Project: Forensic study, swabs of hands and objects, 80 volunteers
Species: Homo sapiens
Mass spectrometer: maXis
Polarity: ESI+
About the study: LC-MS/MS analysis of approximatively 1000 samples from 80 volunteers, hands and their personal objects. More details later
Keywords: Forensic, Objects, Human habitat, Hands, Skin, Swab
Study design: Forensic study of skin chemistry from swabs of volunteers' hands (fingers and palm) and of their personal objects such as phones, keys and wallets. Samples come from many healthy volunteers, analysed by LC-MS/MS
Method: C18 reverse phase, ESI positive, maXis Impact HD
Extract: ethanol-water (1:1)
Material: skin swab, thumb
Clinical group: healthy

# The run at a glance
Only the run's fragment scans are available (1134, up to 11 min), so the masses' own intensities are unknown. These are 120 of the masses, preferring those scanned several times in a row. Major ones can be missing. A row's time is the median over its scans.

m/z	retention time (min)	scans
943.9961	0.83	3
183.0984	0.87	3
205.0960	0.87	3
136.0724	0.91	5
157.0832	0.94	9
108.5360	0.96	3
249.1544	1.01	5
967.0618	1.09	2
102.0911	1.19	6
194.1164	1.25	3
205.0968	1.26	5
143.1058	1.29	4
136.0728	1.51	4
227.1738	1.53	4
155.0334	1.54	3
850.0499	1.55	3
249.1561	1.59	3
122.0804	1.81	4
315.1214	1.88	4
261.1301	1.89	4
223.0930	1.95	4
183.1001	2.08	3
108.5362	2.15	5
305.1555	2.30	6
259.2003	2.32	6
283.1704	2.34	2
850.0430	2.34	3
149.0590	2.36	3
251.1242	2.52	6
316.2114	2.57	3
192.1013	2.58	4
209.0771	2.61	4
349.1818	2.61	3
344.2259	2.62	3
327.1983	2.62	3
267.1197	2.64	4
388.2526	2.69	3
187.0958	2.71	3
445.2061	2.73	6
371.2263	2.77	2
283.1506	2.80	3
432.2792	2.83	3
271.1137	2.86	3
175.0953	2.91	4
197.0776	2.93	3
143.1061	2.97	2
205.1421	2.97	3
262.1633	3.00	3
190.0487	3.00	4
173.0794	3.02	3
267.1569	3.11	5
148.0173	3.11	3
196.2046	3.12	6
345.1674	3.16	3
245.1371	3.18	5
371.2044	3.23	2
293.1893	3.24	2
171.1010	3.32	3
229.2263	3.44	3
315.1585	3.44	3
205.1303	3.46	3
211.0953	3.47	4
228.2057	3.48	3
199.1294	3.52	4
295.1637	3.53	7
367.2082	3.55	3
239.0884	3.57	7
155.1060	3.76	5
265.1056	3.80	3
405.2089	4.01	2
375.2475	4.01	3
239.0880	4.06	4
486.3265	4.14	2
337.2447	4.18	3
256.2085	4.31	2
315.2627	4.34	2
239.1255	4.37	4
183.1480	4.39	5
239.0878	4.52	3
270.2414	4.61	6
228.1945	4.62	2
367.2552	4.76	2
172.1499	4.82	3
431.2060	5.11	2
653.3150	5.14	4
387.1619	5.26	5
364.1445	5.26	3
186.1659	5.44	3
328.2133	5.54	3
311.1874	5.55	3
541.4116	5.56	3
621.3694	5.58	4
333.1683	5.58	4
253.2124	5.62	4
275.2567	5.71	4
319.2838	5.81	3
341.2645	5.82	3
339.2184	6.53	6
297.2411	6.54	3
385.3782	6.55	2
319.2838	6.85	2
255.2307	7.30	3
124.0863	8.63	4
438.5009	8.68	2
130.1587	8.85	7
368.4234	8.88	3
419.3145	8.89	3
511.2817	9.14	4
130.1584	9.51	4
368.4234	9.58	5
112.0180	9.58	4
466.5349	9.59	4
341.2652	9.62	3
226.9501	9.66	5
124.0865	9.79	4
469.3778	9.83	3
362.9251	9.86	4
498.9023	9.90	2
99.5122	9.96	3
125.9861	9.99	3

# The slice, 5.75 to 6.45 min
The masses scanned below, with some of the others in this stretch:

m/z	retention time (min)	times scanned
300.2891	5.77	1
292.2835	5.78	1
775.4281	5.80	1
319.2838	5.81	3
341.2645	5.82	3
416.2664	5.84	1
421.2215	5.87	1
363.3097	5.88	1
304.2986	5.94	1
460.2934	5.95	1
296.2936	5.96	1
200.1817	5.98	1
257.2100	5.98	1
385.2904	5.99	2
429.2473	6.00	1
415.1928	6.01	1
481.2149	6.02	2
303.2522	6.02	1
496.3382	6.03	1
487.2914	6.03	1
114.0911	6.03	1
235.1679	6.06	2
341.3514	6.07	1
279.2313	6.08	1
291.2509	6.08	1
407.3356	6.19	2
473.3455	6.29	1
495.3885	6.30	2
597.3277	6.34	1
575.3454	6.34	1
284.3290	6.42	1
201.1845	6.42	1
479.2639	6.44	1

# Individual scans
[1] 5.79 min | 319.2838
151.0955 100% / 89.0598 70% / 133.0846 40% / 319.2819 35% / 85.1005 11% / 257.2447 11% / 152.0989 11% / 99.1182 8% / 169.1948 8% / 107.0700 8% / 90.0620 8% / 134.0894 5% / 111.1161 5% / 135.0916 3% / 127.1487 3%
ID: Ion formula C18H39O4+; adduct and structure open. Estimated probability 0.99.
Assigned peaks: 85.1005 C6H13+; 107.0700 C4H11O3+; 111.1161 C8H15+; 151.0955 C6H15O4+ loss of C12H24; 169.1948 C12H25+ loss of C6H14O4; 319.2819 precursor

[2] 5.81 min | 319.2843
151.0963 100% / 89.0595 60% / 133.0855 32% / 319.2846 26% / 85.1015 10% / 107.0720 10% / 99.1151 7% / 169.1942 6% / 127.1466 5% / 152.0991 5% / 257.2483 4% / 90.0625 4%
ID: Ion formula C18H39O4+; adduct and structure open. Estimated probability 0.99. Class: Organooxygen compounds.
Assigned peaks: 85.1015 C6H13+; 127.1466 C9H19+ loss of C9H20O4; 151.0963 C6H15O4+ loss of C12H24; 169.1942 C12H25+ loss of C6H14O4; 257.2483 C16H33O2+ loss of C2H6O2; 319.2846 precursor

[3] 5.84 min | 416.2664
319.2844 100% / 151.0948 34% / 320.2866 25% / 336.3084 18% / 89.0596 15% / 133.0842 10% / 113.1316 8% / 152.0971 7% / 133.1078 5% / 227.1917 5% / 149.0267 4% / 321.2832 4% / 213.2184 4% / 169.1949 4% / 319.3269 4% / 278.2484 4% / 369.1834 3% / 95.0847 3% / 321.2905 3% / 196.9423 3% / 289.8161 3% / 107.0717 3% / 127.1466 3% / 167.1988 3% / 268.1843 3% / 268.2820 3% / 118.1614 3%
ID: [M+NH4]+ of C18H38O7S; a weak lead is 2-[2-(2-dodecoxyethoxy)ethoxy]ethyl hydrogen sulfate, CCCCCCCCCCCCOCCOCCOCCOS(=O)(=O)O or something close to it. Estimated probability 0.59.
Assigned peaks: 89.0596 C4H9O2+; 113.1316 C8H17+; 149.0267 C5H9O3S+; 319.2844 C18H39O4+ loss of H3NO3S

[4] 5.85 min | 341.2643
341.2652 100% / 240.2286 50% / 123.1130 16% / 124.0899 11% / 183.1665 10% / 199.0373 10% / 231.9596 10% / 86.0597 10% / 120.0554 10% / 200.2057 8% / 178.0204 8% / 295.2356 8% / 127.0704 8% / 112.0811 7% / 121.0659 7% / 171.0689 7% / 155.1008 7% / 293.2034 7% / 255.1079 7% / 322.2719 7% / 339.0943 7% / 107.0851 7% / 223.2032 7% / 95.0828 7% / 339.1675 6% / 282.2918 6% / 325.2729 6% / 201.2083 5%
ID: Ion formula C18H38NaO4+; adduct and structure open. This ion alone may not settle the call.

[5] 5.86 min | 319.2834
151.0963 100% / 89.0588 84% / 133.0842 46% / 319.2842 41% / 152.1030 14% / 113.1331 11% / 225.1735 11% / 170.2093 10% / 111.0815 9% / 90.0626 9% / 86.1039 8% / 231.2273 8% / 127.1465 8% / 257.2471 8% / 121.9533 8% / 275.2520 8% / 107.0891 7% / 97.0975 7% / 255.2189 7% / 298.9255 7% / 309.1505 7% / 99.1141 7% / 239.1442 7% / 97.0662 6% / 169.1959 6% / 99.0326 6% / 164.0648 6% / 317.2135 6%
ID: Ion formula C18H39O4+; adduct and structure open. This scan alone may not settle the call. Estimated probability 0.93.
Assigned peaks: 113.1331 C8H17+; 151.0963 C6H15O4+ loss of C12H24; 257.2471 C16H33O2+ loss of C2H6O2; 319.2842 precursor
Structure candidates for C18H38O4 [M+H]+, most likely first: 15% Triethylene Glycol Monododecyl Ether, CCCCCCCCCCCCOCCOCCOCCO; 3% 2-[2-[2-(4-methylundecoxy)ethoxy]ethoxy]ethanol, CCCCCCCC(C)CCCOCCOCCOCCO; 82% other

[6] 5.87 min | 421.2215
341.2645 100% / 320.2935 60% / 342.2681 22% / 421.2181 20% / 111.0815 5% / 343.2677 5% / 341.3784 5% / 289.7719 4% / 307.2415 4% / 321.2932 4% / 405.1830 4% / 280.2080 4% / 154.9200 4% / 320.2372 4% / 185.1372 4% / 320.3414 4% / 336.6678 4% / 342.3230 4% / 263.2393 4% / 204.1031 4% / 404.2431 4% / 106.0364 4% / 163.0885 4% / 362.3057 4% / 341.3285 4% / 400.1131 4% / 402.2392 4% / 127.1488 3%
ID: Appears at about the same time as scan 3, and together they fit one molecule, C18H38O7S, as [M+NH4]+ there and [M+Na]+ here. [M+Na]+ of C18H38O7S; a weak lead is 2-[2-(2-dodecoxyethoxy)ethoxy]ethyl hydrogen sulfate, CCCCCCCCCCCCOCCOCCOCCOS(=O)(=O)O or something close to it. Estimated probability 0.61. Class: Organic sulfuric acids and derivatives.
Assigned peaks: 341.2645 C18H38NaO4+ loss of SO3; 421.2181 precursor

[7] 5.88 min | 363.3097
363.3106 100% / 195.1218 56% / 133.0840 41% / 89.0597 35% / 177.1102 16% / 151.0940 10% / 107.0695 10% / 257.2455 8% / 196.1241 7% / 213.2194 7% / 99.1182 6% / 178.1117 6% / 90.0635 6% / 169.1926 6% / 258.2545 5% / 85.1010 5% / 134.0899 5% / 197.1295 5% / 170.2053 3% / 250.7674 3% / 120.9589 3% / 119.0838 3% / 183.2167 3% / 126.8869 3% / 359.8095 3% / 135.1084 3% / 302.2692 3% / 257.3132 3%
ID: [M+H]+ of C20H42O5; a weak lead is 3,6,9,12-Tetraoxatetracosan-1-ol, CCCCCCCCCCCCOCCOCCOCCOCCO or something close to it. This scan alone may not settle the call. Estimated probability 0.54.
Assigned peaks: 85.1010 C6H13+; 107.0695 C4H11O3+; 195.1218 C8H19O5+ loss of C12H24; 213.2194 C14H29O+ loss of C6H14O4; 257.2455 C16H33O2+ loss of C4H10O3; 363.3106 precursor
Structure candidates for C20H42O5 [M+H]+, most likely first: 17% 3,6,9,12-Tetraoxatetracosan-1-ol, CCCCCCCCCCCCOCCOCCOCCOCCO; 4% 2-[2-[2-[2-(4-methylundecoxy)ethoxy]ethoxy]ethoxy]ethanol, CCCCCCCC(C)CCCOCCOCCOCCOCCO; 3% 2-[2-[2-[2-(5-methylundecoxy)ethoxy]ethoxy]ethoxy]ethanol, CCCCCCC(C)CCCCOCCOCCOCCOCCO; 3% 2-[2-[2-[2-(3-methylundecoxy)ethoxy]ethoxy]ethoxy]ethanol, CCCCCCCCC(C)CCOCCOCCOCCOCCO; 73% other

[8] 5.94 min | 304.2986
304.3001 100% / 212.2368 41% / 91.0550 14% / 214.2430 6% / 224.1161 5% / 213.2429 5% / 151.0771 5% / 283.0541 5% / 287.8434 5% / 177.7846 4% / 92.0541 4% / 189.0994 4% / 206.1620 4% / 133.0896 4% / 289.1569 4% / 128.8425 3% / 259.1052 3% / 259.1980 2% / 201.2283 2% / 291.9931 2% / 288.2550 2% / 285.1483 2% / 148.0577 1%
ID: Ion formula C21H38N+; adduct and structure open. This scan alone may not settle the call. Estimated probability 0.98.
Assigned peaks: 91.0550 C7H7+; 212.2368 C14H30N+ loss of C7H8; 304.3001 precursor

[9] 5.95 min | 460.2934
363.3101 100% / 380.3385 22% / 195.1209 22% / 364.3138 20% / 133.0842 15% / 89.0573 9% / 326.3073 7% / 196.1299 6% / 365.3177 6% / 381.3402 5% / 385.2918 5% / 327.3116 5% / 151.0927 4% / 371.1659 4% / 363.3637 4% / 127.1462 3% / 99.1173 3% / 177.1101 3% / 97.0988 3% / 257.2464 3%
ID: [M+NH4]+ of C20H42O8S; a weak lead is CCCCCCCCCCCCOCCOCCOCCOCCOS(=O)(=O)O or something close to it. This scan alone may not settle the call. Estimated probability 0.56.
Assigned peaks: 363.3101 C20H43O5+ loss of H3NO3S

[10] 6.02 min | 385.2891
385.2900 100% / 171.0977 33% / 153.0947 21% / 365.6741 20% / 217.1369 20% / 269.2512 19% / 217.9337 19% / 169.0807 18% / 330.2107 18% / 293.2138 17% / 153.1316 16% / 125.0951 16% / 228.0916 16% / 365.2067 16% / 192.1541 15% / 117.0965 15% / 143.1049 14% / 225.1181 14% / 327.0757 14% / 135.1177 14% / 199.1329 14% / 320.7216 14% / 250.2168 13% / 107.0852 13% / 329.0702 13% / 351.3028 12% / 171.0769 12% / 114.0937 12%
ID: Ion formula probably C20H42NaO5+. This ion alone may not settle the call. Some main peaks are unassigned, so the spectrum may be mixed.

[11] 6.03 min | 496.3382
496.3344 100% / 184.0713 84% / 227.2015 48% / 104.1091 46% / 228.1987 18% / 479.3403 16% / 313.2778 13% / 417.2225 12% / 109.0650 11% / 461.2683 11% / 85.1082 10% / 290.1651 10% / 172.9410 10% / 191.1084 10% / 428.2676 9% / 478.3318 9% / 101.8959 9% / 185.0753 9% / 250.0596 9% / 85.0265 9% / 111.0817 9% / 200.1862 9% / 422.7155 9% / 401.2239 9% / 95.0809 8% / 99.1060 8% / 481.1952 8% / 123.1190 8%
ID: Ion formula C24H51NO7P+; adduct and structure open.

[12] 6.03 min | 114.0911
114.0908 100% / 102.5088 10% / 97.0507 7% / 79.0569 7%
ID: Ion formula probably C6H12NO+. This scan alone may not settle the call.

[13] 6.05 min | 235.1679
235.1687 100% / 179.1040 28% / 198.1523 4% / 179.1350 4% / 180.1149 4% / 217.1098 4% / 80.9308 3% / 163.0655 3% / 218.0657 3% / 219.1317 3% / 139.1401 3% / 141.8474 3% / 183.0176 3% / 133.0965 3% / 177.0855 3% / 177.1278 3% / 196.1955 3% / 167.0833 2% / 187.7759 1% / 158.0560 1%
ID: Ion formula C15H23O2+; adduct and structure open. This scan alone may not settle the call.

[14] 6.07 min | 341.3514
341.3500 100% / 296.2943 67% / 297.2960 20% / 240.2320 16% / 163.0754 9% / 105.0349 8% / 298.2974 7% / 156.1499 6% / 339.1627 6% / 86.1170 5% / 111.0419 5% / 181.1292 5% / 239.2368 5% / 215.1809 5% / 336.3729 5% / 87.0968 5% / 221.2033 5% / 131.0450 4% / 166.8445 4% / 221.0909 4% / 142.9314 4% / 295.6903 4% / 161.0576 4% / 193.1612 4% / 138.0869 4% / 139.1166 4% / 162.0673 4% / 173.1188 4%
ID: Ion formula probably C21H45N2O+. Estimated probability 0.54.
Assigned peaks: 239.2368 C16H31O+ loss of C5H14N2; 240.2320 C15H30NO+ loss of C6H15N; 296.2943 C19H38NO+ loss of C2H7N; 341.3500 precursor
Structure candidates for C21H44N2O [M+H]+, most likely first: 20% N-[3-(dimethylamino)propyl]hexadecanamide, CCCCCCCCCCCCCCCC(=O)NCCCN(C)C; 4% N-[2-(dimethylamino)ethyl]heptadecanamide, CCCCCCCCCCCCCCCCC(=O)NCCN(C)C; 76% other

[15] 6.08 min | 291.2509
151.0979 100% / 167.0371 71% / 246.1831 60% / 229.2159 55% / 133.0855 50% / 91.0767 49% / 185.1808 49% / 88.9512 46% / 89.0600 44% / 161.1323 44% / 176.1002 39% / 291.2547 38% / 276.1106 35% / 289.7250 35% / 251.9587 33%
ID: Ion formula probably C16H35O4+. This scan alone may not settle the call.

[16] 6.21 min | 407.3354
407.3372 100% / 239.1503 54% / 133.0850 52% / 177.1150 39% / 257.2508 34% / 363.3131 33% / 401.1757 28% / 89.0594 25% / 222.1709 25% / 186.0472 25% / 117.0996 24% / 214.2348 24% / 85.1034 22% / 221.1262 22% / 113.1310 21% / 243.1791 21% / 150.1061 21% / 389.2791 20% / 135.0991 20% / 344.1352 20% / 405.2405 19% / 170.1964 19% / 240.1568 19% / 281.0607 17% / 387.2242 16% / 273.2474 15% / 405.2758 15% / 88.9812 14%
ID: Ion formula probably C22H47O6+. Some main peaks are unassigned, so the spectrum may be mixed.

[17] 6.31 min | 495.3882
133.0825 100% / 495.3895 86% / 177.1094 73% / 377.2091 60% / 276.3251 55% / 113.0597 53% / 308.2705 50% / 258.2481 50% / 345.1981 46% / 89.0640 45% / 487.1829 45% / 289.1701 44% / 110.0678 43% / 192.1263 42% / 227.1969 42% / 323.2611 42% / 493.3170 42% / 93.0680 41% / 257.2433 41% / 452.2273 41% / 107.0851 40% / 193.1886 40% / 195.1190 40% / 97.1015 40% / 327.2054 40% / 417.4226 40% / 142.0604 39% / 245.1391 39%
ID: Ion formula C26H55O8+; adduct and structure open. This scan alone may not settle the call. Some main peaks are unassigned, so the spectrum may be mixed.

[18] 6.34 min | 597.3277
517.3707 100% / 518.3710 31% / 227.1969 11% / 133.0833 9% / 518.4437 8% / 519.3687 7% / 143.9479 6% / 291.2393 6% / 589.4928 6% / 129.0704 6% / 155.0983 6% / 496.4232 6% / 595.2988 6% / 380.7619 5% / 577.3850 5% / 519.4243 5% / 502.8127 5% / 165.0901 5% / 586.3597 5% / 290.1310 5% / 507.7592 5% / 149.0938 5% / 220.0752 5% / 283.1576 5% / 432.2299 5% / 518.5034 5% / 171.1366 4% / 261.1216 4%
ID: Losses from the precursor: SO3 to 517.3707. Low-mass fragments fit 129.0704 C10H9+.

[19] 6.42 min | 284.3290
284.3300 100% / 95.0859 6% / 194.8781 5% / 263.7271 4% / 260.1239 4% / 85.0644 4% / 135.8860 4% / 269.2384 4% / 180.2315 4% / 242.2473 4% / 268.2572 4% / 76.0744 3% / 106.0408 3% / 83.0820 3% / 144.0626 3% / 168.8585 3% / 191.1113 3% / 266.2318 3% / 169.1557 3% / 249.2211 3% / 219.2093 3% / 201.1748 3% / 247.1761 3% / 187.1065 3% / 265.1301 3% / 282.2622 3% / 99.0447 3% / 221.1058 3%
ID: Ion formula probably C19H42N+. This scan alone may not settle the call.

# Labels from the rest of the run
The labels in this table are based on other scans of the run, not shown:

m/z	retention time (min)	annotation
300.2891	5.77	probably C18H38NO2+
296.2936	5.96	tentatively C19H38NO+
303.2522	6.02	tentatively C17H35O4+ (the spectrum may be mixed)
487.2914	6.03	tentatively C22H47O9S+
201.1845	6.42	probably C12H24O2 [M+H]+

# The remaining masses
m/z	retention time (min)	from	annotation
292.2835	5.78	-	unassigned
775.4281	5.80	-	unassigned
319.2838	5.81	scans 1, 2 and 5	C18H39O4+
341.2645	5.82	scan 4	probably C18H38NaO4+
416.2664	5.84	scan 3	tentatively 2-[2-(2-dodecoxyethoxy)ethoxy]ethyl hydrogen sulfate or an isomer, C18H38O7S [M+NH4]+, usually a lab contaminant
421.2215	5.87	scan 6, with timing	probably [M+Na]+ of the molecule that gives 416.2664 (C18H38O7S), usually a lab contaminant
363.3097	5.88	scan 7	tentatively 3,6,9,12-Tetraoxatetracosan-1-ol or an isomer, C20H42O5 [M+H]+, usually a lab contaminant
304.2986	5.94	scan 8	probably C21H38N+
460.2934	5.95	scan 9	tentatively CCCCCCCCCCCCOCCOCCOCCOCCOS(=O)(=O)O or an isomer, C20H42O8S [M+NH4]+, usually a lab contaminant
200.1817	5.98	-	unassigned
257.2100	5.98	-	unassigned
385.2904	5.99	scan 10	tentatively C20H42NaO5+ (the spectrum may be mixed)
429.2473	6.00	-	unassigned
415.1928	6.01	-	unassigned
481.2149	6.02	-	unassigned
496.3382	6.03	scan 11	probably C24H51NO7P+
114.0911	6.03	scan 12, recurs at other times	tentatively C6H12NO+ (perhaps background, or a peak's tail)
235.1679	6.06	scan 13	probably C15H23O2+
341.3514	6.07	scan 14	tentatively C21H45N2O+
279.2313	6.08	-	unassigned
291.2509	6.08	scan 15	tentatively C16H35O4+
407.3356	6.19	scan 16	tentatively C22H47O6+ (the spectrum may be mixed)
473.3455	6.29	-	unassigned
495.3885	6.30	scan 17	probably C26H55O8+ (the spectrum may be mixed)
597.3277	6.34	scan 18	unassigned
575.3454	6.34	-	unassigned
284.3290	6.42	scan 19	tentatively C19H42N+
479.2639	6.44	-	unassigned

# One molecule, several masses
- At 5.84 min, 2 masses probably come from one molecule, tentatively 2-[2-(2-dodecoxyethoxy)ethoxy]ethyl hydrogen sulfate or an isomer (C18H38O7S), usually a lab contaminant: 416.2664 [M+NH4]+ and 421.2215 [M+Na]+.